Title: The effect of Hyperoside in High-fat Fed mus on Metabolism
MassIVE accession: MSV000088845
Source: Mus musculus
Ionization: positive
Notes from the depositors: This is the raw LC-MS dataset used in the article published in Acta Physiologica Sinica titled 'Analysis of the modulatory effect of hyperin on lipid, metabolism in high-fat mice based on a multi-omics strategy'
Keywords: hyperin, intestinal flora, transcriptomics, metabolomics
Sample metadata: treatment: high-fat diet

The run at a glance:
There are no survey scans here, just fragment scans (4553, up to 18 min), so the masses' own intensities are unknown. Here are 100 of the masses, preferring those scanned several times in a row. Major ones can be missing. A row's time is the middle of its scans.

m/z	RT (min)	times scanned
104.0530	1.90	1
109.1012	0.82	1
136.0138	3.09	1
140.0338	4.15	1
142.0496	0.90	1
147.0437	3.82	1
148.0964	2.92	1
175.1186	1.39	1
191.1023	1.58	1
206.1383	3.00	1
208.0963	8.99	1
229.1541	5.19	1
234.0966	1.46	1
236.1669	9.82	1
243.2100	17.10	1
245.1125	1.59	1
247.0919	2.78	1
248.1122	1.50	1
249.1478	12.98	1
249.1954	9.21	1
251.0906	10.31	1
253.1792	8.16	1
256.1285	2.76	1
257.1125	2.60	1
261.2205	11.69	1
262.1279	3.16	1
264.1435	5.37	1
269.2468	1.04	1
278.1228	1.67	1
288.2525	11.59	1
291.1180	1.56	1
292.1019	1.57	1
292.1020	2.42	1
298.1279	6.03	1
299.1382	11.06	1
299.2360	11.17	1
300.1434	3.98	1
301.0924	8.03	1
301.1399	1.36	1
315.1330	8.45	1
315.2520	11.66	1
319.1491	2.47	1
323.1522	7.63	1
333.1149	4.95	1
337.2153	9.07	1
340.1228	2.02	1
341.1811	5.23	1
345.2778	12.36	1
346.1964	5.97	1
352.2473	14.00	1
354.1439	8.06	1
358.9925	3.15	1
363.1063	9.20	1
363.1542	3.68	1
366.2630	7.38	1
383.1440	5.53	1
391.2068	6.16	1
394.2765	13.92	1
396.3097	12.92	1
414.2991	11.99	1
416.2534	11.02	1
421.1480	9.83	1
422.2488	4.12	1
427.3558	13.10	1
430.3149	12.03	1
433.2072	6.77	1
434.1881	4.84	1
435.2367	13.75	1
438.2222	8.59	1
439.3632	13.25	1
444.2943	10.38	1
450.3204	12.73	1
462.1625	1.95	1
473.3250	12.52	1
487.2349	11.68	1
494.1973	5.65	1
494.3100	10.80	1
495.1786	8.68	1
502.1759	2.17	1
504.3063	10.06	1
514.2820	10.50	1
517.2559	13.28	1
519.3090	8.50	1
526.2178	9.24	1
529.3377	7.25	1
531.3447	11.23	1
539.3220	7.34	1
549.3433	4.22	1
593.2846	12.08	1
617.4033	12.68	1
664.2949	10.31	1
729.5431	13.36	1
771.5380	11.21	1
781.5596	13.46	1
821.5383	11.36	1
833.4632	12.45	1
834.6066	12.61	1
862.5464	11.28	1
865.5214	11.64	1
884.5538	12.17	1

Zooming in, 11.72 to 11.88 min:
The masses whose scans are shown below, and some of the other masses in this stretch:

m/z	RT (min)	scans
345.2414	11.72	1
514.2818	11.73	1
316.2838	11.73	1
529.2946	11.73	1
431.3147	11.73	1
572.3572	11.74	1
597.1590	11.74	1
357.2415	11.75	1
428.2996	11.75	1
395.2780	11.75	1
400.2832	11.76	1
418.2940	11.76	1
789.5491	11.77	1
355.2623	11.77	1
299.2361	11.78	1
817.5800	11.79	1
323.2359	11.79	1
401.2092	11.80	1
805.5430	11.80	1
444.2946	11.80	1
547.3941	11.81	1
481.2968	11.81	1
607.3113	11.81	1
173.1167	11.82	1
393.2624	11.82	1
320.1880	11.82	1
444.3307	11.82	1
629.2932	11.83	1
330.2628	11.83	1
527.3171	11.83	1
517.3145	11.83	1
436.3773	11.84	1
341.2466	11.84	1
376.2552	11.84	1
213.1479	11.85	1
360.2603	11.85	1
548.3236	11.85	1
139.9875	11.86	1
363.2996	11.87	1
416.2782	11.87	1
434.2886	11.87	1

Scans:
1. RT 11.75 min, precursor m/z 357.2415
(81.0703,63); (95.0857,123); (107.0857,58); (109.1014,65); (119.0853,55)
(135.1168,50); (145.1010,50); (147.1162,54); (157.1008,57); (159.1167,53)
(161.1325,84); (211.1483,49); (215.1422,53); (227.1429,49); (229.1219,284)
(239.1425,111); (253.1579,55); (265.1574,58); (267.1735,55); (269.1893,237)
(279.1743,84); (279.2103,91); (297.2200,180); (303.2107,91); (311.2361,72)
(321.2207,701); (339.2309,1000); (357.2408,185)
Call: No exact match. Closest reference: 12-Ketolithocholic acid, CC(CCC(=O)O)C1CCC2C3CCC4CC(O)CCC4(C)C3CC(=O)C12C ([M+H-H2O]+ 373.2737), shifted by -16.0313 (-CH4). (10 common, 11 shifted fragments) Ion formula C23H33O3+. Treat the relationship as a lead only.
Peaks: m/z 81.0703 C6H9+; m/z 95.0857 C7H11+; m/z 107.0857 C8H11+; m/z 109.1014 C8H13+; m/z 119.0853 C9H11+; m/z 145.1010 C11H13+; m/z 147.1162 C11H15+; m/z 157.1008 C12H13+; m/z 159.1167 C12H15+; m/z 161.1325 C12H17+; m/z 211.1483 C16H19+; m/z 227.1429 C16H19O+; m/z 239.1425 C17H19O+; m/z 269.1893 C19H25O+ (loss of C4H8O2); m/z 279.2103 C21H27+ (loss of C2H6O3); m/z 303.2107 C23H27+ (loss of 3 H2O); m/z 311.2361 C22H31O+ (loss of CH2O2); m/z 321.2207 C23H29O+ (loss of 2 H2O); m/z 339.2309 C23H31O2+ (loss of H2O); m/z 357.2408 C23H33O3+ (precursor)

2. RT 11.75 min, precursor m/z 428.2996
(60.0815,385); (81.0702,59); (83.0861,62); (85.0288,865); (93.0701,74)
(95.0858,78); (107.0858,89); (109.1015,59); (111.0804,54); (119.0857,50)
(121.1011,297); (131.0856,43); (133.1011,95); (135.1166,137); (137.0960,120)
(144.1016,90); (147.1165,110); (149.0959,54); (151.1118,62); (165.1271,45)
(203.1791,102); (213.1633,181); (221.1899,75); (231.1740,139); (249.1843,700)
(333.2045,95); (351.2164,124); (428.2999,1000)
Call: acylcarnitine; CAR 16:2;O2; C23H41NO6; [M+H]+.
Peaks: m/z 60.0815 C3H10N+; m/z 81.0702 C6H9+; m/z 83.0861 C6H11+; m/z 85.0288 C4H5O2+; m/z 93.0701 C7H9+; m/z 95.0858 C7H11+; m/z 107.0858 C8H11+; m/z 109.1015 C8H13+; m/z 111.0804 C7H11O+; m/z 119.0857 C9H11+; m/z 121.1011 C9H13+; m/z 131.0856 C10H11+; m/z 133.1011 C10H13+; m/z 135.1166 C10H15+; m/z 137.0960 C9H13O+; m/z 144.1016 C7H14NO2+; m/z 147.1165 C11H15+; m/z 149.0959 C10H13O+; m/z 151.1118 C10H15O+; m/z 165.1271 C11H17O+; m/z 203.1791 C15H23+; m/z 213.1633 C16H21+; m/z 221.1899 C15H25O+; m/z 231.1740 C16H23O+; m/z 249.1843 C16H25O2+; m/z 351.2164 C20H31O5+; m/z 428.2999 C23H42NO6+ (precursor)

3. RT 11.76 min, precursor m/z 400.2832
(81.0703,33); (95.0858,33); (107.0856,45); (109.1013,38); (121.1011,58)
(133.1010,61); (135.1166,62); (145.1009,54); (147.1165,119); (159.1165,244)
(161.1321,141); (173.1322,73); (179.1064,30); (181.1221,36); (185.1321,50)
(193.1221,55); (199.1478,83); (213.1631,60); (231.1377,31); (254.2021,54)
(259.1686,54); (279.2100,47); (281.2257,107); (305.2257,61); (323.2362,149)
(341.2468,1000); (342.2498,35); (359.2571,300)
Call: Ion formula probably C25H38NO3+. Estimated probability 0.53.
Peaks: m/z 107.0856 C8H11+; m/z 121.1011 C9H13+; m/z 133.1010 C10H13+; m/z 135.1166 C10H15+; m/z 145.1009 C11H13+; m/z 147.1165 C11H15+; m/z 159.1165 C12H15+; m/z 161.1321 C12H17+; m/z 173.1322 C13H17+; m/z 185.1321 C14H17+; m/z 193.1221 C12H17O2+; m/z 199.1478 C15H19+; m/z 213.1631 C16H21+; m/z 259.1686 C17H23O2+; m/z 279.2100 C21H27+; m/z 281.2257 C21H29+; m/z 305.2257 C23H29+; m/z 323.2362 C23H31O+ (loss of C2H7NO2); m/z 341.2468 C23H33O2+ (loss of C2H5NO); m/z 359.2571 C23H35O3+ (loss of C2H3N)

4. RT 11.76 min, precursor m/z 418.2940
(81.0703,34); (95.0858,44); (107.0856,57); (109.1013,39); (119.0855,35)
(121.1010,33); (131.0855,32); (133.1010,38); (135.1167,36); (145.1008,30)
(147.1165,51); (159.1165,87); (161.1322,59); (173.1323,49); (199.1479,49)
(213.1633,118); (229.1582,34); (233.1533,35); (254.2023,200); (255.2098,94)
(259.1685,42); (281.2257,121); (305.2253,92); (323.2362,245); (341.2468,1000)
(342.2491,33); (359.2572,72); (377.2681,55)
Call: Ion formula C25H40NO4+; adduct and structure open. Estimated probability 0.94.
Peaks: m/z 95.0858 C7H11+; m/z 107.0856 C8H11+; m/z 147.1165 C11H15+; m/z 159.1165 C12H15+; m/z 161.1322 C12H17+; m/z 173.1323 C13H17+; m/z 199.1479 C15H19+; m/z 213.1633 C16H21+; m/z 254.2023 C19H26+•; m/z 255.2098 C19H27+; m/z 259.1685 C17H23O2+; m/z 281.2257 C21H29+; m/z 305.2253 C23H29+; m/z 323.2362 C23H31O+; m/z 341.2468 C23H33O2+ (loss of C2H7NO2); m/z 359.2572 C23H35O3+ (loss of C2H5NO); m/z 377.2681 C23H37O4+ (loss of C2H3N)

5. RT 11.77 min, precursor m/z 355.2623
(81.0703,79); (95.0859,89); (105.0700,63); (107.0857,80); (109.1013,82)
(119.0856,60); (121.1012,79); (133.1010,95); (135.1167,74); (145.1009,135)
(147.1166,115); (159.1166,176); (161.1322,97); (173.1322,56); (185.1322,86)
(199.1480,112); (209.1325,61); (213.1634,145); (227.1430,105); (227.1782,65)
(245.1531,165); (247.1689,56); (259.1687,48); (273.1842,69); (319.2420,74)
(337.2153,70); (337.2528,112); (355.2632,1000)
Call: Ion formula C24H35O2+; adduct and structure open. Possibly formed in the source. Estimated probability 1.00.
Peaks: m/z 81.0703 C6H9+; m/z 95.0859 C7H11+; m/z 105.0700 C8H9+; m/z 107.0857 C8H11+; m/z 109.1013 C8H13+; m/z 119.0856 C9H11+; m/z 121.1012 C9H13+; m/z 133.1010 C10H13+; m/z 135.1167 C10H15+; m/z 145.1009 C11H13+; m/z 147.1166 C11H15+; m/z 159.1166 C12H15+; m/z 161.1322 C12H17+; m/z 173.1322 C13H17+; m/z 185.1322 C14H17+; m/z 199.1480 C15H19+; m/z 209.1325 C16H17+; m/z 213.1634 C16H21+; m/z 227.1430 C16H19O+; m/z 245.1531 C16H21O2+; m/z 247.1689 C16H23O2+; m/z 259.1687 C17H23O2+ (loss of C7H12); m/z 273.1842 C18H25O2+ (loss of C6H10); m/z 319.2420 C24H31+ (loss of 2 H2O); m/z 337.2528 C24H33O+ (loss of H2O); m/z 355.2632 C24H35O2+ (precursor)

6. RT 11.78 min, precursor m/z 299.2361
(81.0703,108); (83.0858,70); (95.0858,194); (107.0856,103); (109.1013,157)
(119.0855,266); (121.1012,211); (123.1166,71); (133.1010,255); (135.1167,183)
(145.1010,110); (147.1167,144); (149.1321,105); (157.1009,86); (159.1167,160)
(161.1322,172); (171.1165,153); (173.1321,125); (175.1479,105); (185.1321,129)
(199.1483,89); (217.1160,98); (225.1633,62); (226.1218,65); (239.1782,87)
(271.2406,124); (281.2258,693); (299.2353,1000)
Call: Ion formula C21H31O+; adduct and structure open. Estimated probability 1.00. Likely class: Steroids and steroid derivatives.
Peaks: m/z 81.0703 C6H9+; m/z 83.0858 C6H11+; m/z 95.0858 C7H11+; m/z 107.0856 C8H11+; m/z 109.1013 C8H13+; m/z 119.0855 C9H11+; m/z 121.1012 C9H13+; m/z 123.1166 C9H15+; m/z 133.1010 C10H13+; m/z 135.1167 C10H15+; m/z 145.1010 C11H13+; m/z 147.1167 C11H15+; m/z 149.1321 C11H17+; m/z 157.1009 C12H13+; m/z 159.1167 C12H15+; m/z 161.1322 C12H17+; m/z 171.1165 C13H15+; m/z 173.1321 C13H17+; m/z 175.1479 C13H19+; m/z 185.1321 C14H17+; m/z 199.1483 C15H19+; m/z 225.1633 C17H21+ (loss of C4H10O); m/z 281.2258 C21H29+ (loss of H2O); m/z 299.2353 C21H31O+ (precursor)

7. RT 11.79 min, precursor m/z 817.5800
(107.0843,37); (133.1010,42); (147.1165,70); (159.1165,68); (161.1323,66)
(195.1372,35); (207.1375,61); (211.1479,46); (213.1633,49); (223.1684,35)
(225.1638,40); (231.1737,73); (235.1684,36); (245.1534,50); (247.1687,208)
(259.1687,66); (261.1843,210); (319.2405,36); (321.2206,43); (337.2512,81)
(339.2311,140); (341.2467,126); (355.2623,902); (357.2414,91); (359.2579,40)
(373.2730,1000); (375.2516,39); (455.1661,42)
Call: Ion formula C48H81O10+; adduct and structure open. Estimated probability 1.00. Likely class: Steroids and steroid derivatives.
Peaks: m/z 133.1010 C10H13+; m/z 147.1165 C11H15+; m/z 159.1165 C12H15+; m/z 161.1323 C12H17+; m/z 207.1375 C13H19O2+; m/z 211.1479 C16H19+; m/z 213.1633 C16H21+; m/z 225.1638 C17H21+; m/z 231.1737 C16H23O+; m/z 245.1534 C16H21O2+; m/z 247.1687 C16H23O2+; m/z 259.1687 C17H23O2+; m/z 261.1843 C17H25O2+; m/z 321.2206 C23H29O+; m/z 339.2311 C23H31O2+; m/z 341.2467 C23H33O2+; m/z 355.2623 C24H35O2+; m/z 357.2414 C23H33O3+; m/z 359.2579 C23H35O3+; m/z 373.2730 C24H37O3+

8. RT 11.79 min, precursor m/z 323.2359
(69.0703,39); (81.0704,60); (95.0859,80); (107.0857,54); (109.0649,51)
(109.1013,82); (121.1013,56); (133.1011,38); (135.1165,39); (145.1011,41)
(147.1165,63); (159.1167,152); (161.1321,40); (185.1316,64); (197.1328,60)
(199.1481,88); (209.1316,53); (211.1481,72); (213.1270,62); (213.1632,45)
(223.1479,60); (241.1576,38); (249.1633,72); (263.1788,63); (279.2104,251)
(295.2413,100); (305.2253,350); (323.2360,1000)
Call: Ion formula probably C23H31O+. Estimated probability 0.88.
Peaks: m/z 69.0703 C5H9+; m/z 81.0704 C6H9+; m/z 95.0859 C7H11+; m/z 107.0857 C8H11+; m/z 109.0649 C7H9O+; m/z 109.1013 C8H13+; m/z 121.1013 C9H13+; m/z 133.1011 C10H13+; m/z 135.1165 C10H15+; m/z 145.1011 C11H13+; m/z 147.1165 C11H15+; m/z 159.1167 C12H15+; m/z 161.1321 C12H17+; m/z 185.1316 C14H17+; m/z 197.1328 C15H17+; m/z 199.1481 C15H19+; m/z 209.1316 C16H17+; m/z 211.1481 C16H19+; m/z 213.1270 C15H17O+; m/z 213.1632 C16H21+; m/z 223.1479 C17H19+; m/z 241.1576 C17H21O+ (loss of C6H10); m/z 249.1633 C19H21+ (loss of C4H10O); m/z 263.1788 C20H23+ (loss of C3H8O); m/z 279.2104 C21H27+ (loss of C2H4O); m/z 295.2413 C22H31+ (loss of CO); m/z 305.2253 C23H29+ (loss of H2O); m/z 323.2360 C23H31O+ (precursor)

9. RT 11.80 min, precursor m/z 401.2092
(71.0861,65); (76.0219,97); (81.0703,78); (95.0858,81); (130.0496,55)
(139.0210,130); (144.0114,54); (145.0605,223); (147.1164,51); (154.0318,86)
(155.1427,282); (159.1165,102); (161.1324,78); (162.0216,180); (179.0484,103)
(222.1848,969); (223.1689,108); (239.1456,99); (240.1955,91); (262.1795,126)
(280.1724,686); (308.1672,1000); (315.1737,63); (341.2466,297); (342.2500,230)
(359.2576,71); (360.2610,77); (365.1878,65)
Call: Ion C19H33N2O5S+, likely [M+H]+ of C19H32N2O5S; structure open. Estimated probability 0.79. Likely class: Carboxylic acids and derivatives.
Peaks: m/z 71.0861 C5H11+; m/z 76.0219 C2H6NS+; m/z 81.0703 C6H9+; m/z 95.0858 C7H11+; m/z 130.0496 C5H8NO3+; m/z 139.0210 C7H7OS+; m/z 144.0114 C5H6NO2S+; m/z 145.0605 C5H9N2O3+; m/z 147.1164 C11H15+; m/z 154.0318 C7H8NOS+; m/z 155.1427 C10H19O+; m/z 159.1165 C12H15+; m/z 161.1324 C12H17+; m/z 162.0216 C5H8NO3S+; m/z 222.1848 C14H24NO+; m/z 223.1689 C14H23O2+; m/z 239.1456 C14H23OS+; m/z 240.1955 C14H26NO2+; m/z 262.1795 C16H24NO2+; m/z 280.1724 C16H26NOS+; m/z 308.1672 C17H26NO2S+ (loss of C2H7NO3); m/z 315.1737 C15H27N2O3S+ (loss of C4H6O2)

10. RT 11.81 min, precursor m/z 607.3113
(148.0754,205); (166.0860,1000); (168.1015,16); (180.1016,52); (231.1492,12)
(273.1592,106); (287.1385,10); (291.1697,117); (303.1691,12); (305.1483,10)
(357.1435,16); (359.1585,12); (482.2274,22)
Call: Ion formula probably C33H43N4O7+. Estimated probability 0.88.
Peaks: m/z 148.0754 C9H10NO+; m/z 166.0860 C9H12NO2+; m/z 180.1016 C10H14NO2+; m/z 273.1592 C16H21N2O2+; m/z 291.1697 C16H23N2O3+

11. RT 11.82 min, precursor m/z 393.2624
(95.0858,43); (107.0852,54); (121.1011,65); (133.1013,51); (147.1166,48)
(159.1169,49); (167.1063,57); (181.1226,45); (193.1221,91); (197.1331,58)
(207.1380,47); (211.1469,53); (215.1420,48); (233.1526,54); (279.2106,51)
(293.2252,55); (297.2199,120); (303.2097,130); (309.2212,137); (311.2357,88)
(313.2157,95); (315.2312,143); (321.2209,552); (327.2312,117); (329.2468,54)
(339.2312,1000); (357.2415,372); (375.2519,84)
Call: Ion C23H37O5+, likely [M+H]+ of C23H36O5; structure open. Estimated probability 0.76. Likely class: Steroids and steroid derivatives.
Peaks: m/z 95.0858 C7H11+; m/z 107.0852 C8H11+; m/z 121.1011 C9H13+; m/z 133.1013 C10H13+; m/z 147.1166 C11H15+; m/z 159.1169 C12H15+; m/z 167.1063 C10H15O2+; m/z 181.1226 C11H17O2+; m/z 193.1221 C12H17O2+; m/z 197.1331 C15H17+; m/z 207.1380 C13H19O2+; m/z 215.1420 C15H19O+; m/z 233.1526 C15H21O2+; m/z 279.2106 C21H27+; m/z 303.2097 C23H27+; m/z 309.2212 C22H29O+; m/z 313.2157 C21H29O2+; m/z 315.2312 C21H31O2+ (loss of C2H6O3); m/z 321.2209 C23H29O+; m/z 327.2312 C22H31O2+; m/z 329.2468 C22H33O2+ (loss of CH2O2 + H2O); m/z 339.2312 C23H31O2+ (loss of 3 H2O); m/z 357.2415 C23H33O3+ (loss of 2 H2O); m/z 375.2519 C23H35O4+ (loss of H2O)

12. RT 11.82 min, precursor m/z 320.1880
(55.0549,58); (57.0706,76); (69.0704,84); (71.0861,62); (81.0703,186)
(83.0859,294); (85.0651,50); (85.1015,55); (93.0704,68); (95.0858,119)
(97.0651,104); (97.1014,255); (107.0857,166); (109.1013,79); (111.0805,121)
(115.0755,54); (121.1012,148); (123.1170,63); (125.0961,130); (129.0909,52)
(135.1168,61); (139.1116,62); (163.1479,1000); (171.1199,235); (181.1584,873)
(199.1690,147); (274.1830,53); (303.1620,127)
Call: Ion formula C15H30NO4S+; adduct and structure open. Estimated probability 1.00. Likely class: Carboxylic acids and derivatives.
Peaks: m/z 55.0549 C4H7+; m/z 57.0706 C4H9+; m/z 69.0704 C5H9+; m/z 71.0861 C5H11+; m/z 81.0703 C6H9+; m/z 83.0859 C6H11+; m/z 85.0651 C5H9O+; m/z 85.1015 C6H13+; m/z 93.0704 C7H9+; m/z 95.0858 C7H11+; m/z 97.0651 C6H9O+; m/z 97.1014 C7H13+; m/z 107.0857 C8H11+; m/z 109.1013 C8H13+; m/z 111.0805 C7H11O+; m/z 115.0755 C6H11O2+; m/z 121.1012 C9H13+; m/z 123.1170 C9H15+; m/z 125.0961 C8H13O+; m/z 129.0909 C7H13O2+; m/z 135.1168 C10H15+; m/z 139.1116 C9H15O+; m/z 163.1479 C12H19+; m/z 171.1199 C10H19S+; m/z 181.1584 C12H21O+; m/z 199.1690 C12H23O2+; m/z 274.1830 C14H28NO2S+ (loss of CH2O2); m/z 303.1620 C15H27O4S+ (loss of NH3)

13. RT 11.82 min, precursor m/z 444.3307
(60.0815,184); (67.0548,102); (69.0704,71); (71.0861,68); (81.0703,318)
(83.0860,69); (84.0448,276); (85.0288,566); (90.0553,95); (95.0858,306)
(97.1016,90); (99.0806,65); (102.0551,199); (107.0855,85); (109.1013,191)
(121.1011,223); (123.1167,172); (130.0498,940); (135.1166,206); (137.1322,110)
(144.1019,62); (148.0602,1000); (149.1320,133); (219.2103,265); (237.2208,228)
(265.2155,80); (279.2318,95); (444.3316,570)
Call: Lipid: CAR 17:1;O2 (C24H45NO6, [M+H]+).
Peaks: m/z 60.0815 C3H10N+; m/z 67.0548 C5H7+; m/z 69.0704 C5H9+; m/z 71.0861 C5H11+; m/z 81.0703 C6H9+; m/z 83.0860 C6H11+; m/z 84.0448 C4H6NO+; m/z 85.0288 C4H5O2+; m/z 90.0553 C3H8NO2+; m/z 95.0858 C7H11+; m/z 97.1016 C7H13+; m/z 99.0806 C6H11O+; m/z 102.0551 C4H8NO2+; m/z 107.0855 C8H11+; m/z 109.1013 C8H13+; m/z 121.1011 C9H13+; m/z 123.1167 C9H15+; m/z 130.0498 C5H8NO3+; m/z 135.1166 C10H15+; m/z 137.1322 C10H17+; m/z 144.1019 C7H14NO2+; m/z 148.0602 C5H10NO4+; m/z 149.1320 C11H17+; m/z 219.2103 C16H27+; m/z 237.2208 C16H29O+; m/z 265.2155 C17H29O2+; m/z 279.2318 C18H31O2+; m/z 444.3316 C24H46NO6+ (precursor)

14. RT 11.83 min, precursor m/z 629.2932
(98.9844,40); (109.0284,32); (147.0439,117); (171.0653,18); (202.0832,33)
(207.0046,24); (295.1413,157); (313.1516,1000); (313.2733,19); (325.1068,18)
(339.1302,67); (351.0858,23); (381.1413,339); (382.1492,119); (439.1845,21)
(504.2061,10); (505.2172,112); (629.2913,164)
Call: Ion C33H42N4NaO7+, likely [M+Na]+ of C33H42N4O7; structure open. Estimated probability 0.80. Likely class: Tetrapyrroles and derivatives.
Peaks: m/z 147.0439 C9H7O2+; m/z 295.1413 C16H20N2NaO2+; m/z 313.1516 C16H22N2NaO3+; m/z 339.1302 C14H19N4O6+; m/z 505.2172 C26H32N3NaO6+•; m/z 629.2913 C33H42N4NaO7+ (precursor)

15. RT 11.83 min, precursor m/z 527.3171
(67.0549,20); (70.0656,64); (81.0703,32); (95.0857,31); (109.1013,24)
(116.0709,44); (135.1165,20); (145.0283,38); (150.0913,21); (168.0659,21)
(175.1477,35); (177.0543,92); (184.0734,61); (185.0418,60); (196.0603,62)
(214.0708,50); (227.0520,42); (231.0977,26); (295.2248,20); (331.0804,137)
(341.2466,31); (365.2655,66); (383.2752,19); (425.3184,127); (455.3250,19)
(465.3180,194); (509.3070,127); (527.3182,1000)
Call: Precursor loses H2O to 509.3070, C6H10O5 to 365.2655. Low-mass fragments fit 168.0659 C8H10NO3+, 150.0913 C9H12NO+, 135.1165 C10H15+, 116.0709 C5H10NO2+, 109.1013 C8H13+, 95.0857 C7H11+, 81.0703 C6H9+. No formula scored well. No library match.

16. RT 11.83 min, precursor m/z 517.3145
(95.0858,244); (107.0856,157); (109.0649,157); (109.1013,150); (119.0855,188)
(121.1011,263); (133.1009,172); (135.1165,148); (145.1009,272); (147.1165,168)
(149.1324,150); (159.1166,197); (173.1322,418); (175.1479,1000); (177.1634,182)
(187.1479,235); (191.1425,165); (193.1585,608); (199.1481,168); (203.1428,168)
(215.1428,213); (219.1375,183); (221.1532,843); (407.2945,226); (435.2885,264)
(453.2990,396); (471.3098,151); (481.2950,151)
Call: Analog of ilexgeninA (CC1CCC2(C(=O)O)CCC3(C)C(=CCC4C5(C)CCC(O)C(C)(C(=O)O)C5CCC43C)C2C1(C)O); mass difference +13.9793, +O -H2. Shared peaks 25, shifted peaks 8. Ion C30H45O7+, neutral C30H44O7. The formula is firmer than the structure.
Peaks: m/z 95.0858 C7H11+; m/z 107.0856 C8H11+; m/z 109.0649 C7H9O+; m/z 109.1013 C8H13+; m/z 119.0855 C9H11+; m/z 121.1011 C9H13+; m/z 133.1009 C10H13+; m/z 135.1165 C10H15+; m/z 145.1009 C11H13+; m/z 147.1165 C11H15+; m/z 149.1324 C11H17+; m/z 159.1166 C12H15+; m/z 173.1322 C13H17+; m/z 175.1479 C13H19+; m/z 177.1634 C13H21+; m/z 187.1479 C14H19+; m/z 191.1425 C13H19O+; m/z 193.1585 C13H21O+; m/z 199.1481 C15H19+; m/z 203.1428 C14H19O+; m/z 215.1428 C15H19O+; m/z 219.1375 C14H19O2+; m/z 221.1532 C14H21O2+; m/z 407.2945 C28H39O2+; m/z 435.2885 C29H39O3+; m/z 453.2990 C29H41O4+ (loss of CH2O2 + H2O); m/z 481.2950 C30H41O5+ (loss of 2 H2O)

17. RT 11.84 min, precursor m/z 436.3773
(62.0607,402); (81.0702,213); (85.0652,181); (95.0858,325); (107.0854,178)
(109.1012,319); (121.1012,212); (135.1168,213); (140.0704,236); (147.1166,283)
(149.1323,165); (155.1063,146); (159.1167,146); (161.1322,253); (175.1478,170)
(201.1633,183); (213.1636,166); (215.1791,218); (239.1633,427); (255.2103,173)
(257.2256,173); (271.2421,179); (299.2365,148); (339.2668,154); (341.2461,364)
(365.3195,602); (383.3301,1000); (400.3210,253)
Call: Ion formula C27H50NO3+; adduct and structure open. Estimated probability 1.00.
Peaks: m/z 81.0702 C6H9+; m/z 85.0652 C5H9O+; m/z 95.0858 C7H11+; m/z 107.0854 C8H11+; m/z 109.1012 C8H13+; m/z 121.1012 C9H13+; m/z 135.1168 C10H15+; m/z 147.1166 C11H15+; m/z 149.1323 C11H17+; m/z 155.1063 C9H15O2+; m/z 159.1167 C12H15+; m/z 161.1322 C12H17+; m/z 175.1478 C13H19+; m/z 201.1633 C15H21+; m/z 213.1636 C16H21+; m/z 215.1791 C16H23+; m/z 239.1633 C14H23O3+; m/z 365.3195 C27H41+; m/z 383.3301 C27H43O+ (loss of 2 H2O + NH3)

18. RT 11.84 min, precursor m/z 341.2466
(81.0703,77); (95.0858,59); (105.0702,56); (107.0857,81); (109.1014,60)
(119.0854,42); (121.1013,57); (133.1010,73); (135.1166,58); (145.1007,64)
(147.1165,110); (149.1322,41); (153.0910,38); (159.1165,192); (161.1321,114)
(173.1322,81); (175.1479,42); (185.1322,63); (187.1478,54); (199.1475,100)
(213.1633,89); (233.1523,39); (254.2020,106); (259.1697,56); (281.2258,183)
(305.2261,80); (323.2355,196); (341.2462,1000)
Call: Ion C23H33O2+, likely [M+H-2H2O]+ of C23H36O4; structure open. Estimated probability 0.98.
Candidates for C23H36O4 [M+H-2H2O]+, with the chance of each: CC(CC(=O)O)C1C=CC2C3C(O)CC4CC(O)CCC4(C)C3CCC12C (in silico) (0.18); CC(CC(=O)O)C1CCC2C3C=CC4CC(O)CCC4(C)C3CC(O)C12C (0.12); other (0.70)
Peaks: m/z 81.0703 C6H9+; m/z 95.0858 C7H11+; m/z 105.0702 C8H9+; m/z 107.0857 C8H11+; m/z 109.1014 C8H13+; m/z 119.0854 C9H11+; m/z 121.1013 C9H13+; m/z 133.1010 C10H13+; m/z 135.1166 C10H15+; m/z 145.1007 C11H13+; m/z 147.1165 C11H15+; m/z 149.1322 C11H17+; m/z 153.0910 C9H13O2+; m/z 159.1165 C12H15+; m/z 161.1321 C12H17+; m/z 173.1322 C13H17+; m/z 175.1479 C13H19+; m/z 185.1322 C14H17+; m/z 187.1478 C14H19+; m/z 199.1475 C15H19+; m/z 213.1633 C16H21+; m/z 254.2020 C19H26+•; m/z 259.1697 C17H23O2+ (loss of C6H10); m/z 281.2258 C21H29+ (loss of C2H4O2); m/z 305.2261 C23H29+ (loss of 2 H2O); m/z 341.2462 C23H33O2+ (precursor)

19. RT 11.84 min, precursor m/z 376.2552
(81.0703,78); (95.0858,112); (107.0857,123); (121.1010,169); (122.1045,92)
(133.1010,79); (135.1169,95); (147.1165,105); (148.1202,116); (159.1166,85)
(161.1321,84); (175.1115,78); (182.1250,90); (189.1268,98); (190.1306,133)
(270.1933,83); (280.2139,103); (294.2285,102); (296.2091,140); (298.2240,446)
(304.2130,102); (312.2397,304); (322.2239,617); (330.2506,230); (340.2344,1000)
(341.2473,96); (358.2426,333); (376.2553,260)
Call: Precursor loses 2 H2O to 340.2344, CH2O2 to 330.2506, 3 H2O to 322.2239, CH2O2 + H2O to 312.2397. Low-mass fragments fit 161.1321 C12H17+, 159.1166 C12H15+, 147.1165 C11H15+, 135.1169 C10H15+, 133.1010 C10H13+, 121.1010 C9H13+, 107.0857 C8H11+, 95.0858 C7H11+, 81.0703 C6H9+. No formula scored well. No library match.

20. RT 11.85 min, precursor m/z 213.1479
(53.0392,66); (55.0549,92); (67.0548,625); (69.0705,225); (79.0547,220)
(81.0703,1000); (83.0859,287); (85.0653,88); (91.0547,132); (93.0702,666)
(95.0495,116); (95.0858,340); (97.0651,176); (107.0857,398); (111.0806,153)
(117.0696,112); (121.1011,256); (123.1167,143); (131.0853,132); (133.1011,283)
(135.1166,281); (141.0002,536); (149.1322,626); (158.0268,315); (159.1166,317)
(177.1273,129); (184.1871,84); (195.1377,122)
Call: Ion formula C12H21O3+; adduct and structure open. Estimated probability 1.00.
Peaks: m/z 53.0392 C4H5+; m/z 55.0549 C4H7+; m/z 67.0548 C5H7+; m/z 69.0705 C5H9+; m/z 79.0547 C6H7+; m/z 81.0703 C6H9+; m/z 83.0859 C6H11+; m/z 85.0653 C5H9O+; m/z 91.0547 C7H7+; m/z 93.0702 C7H9+; m/z 95.0495 C6H7O+; m/z 95.0858 C7H11+; m/z 97.0651 C6H9O+; m/z 107.0857 C8H11+; m/z 111.0806 C7H11O+; m/z 117.0696 C9H9+; m/z 121.1011 C9H13+ (loss of C3H8O3); m/z 123.1167 C9H15+ (loss of C3H6O3); m/z 131.0853 C10H11+; m/z 133.1011 C10H13+; m/z 135.1166 C10H15+ (loss of C2H6O3); m/z 149.1322 C11H17+ (loss of CH2O2 + H2O); m/z 159.1166 C12H15+ (loss of 3 H2O); m/z 177.1273 C12H17O+ (loss of 2 H2O); m/z 195.1377 C12H19O2+ (loss of H2O)

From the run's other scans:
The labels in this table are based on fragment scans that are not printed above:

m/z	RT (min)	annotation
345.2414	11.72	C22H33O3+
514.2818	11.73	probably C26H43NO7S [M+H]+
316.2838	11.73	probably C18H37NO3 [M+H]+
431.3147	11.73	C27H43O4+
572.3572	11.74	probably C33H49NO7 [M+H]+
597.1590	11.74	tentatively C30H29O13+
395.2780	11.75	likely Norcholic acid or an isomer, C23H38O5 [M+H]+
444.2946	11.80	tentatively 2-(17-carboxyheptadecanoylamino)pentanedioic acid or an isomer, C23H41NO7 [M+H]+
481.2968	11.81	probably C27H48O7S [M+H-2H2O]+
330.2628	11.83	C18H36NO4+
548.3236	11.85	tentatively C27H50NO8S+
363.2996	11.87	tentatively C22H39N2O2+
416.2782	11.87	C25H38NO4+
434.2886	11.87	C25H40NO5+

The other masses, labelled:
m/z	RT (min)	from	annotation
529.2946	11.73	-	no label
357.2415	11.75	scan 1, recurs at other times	C23H33O3+ (perhaps background, or a peak's tail)
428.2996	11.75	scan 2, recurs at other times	CAR 16:2;O2, C23H41NO6 [M+H]+ (perhaps background, or a peak's tail)
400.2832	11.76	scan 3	tentatively C25H38NO3+
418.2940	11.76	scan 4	C25H40NO4+
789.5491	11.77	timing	probably [2M+H]+ of the molecule that gives 395.2780 (likely Norcholic acid or an isomer)
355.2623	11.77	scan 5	C24H35O2+
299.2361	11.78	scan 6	C21H31O+
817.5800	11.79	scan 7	C48H81O10+
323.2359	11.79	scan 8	tentatively C23H31O+
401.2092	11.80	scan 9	probably C19H32N2O5S [M+H]+
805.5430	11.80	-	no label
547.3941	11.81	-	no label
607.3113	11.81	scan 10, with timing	probably [M+H]+ of the molecule that gives 629.2932 (C33H42N4O7)
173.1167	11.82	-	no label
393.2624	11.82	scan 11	probably C23H36O5 [M+H]+
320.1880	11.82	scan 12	C15H30NO4S+
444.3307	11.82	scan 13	CAR 17:1;O2, C24H45NO6 [M+H]+
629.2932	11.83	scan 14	probably C33H42N4O7 [M+Na]+
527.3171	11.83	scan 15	no label
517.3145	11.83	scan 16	C30H45O7+
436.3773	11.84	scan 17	C27H50NO3+
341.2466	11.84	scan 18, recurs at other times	probably C23H36O4 [M+H-2H2O]+ (perhaps background, or a peak's tail)
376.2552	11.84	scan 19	no label
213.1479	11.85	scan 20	C12H21O3+
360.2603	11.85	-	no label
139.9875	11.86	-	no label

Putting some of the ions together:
- At 11.75 min, 2 masses probably come from one molecule, likely Norcholic acid or an isomer (C23H38O5): 395.2780 [M+H]+ and 789.5491 [2M+H]+.
- At 11.83 min, 2 masses probably come from one molecule, C33H42N4O7: 629.2932 [M+Na]+ and 607.3113 [M+H]+.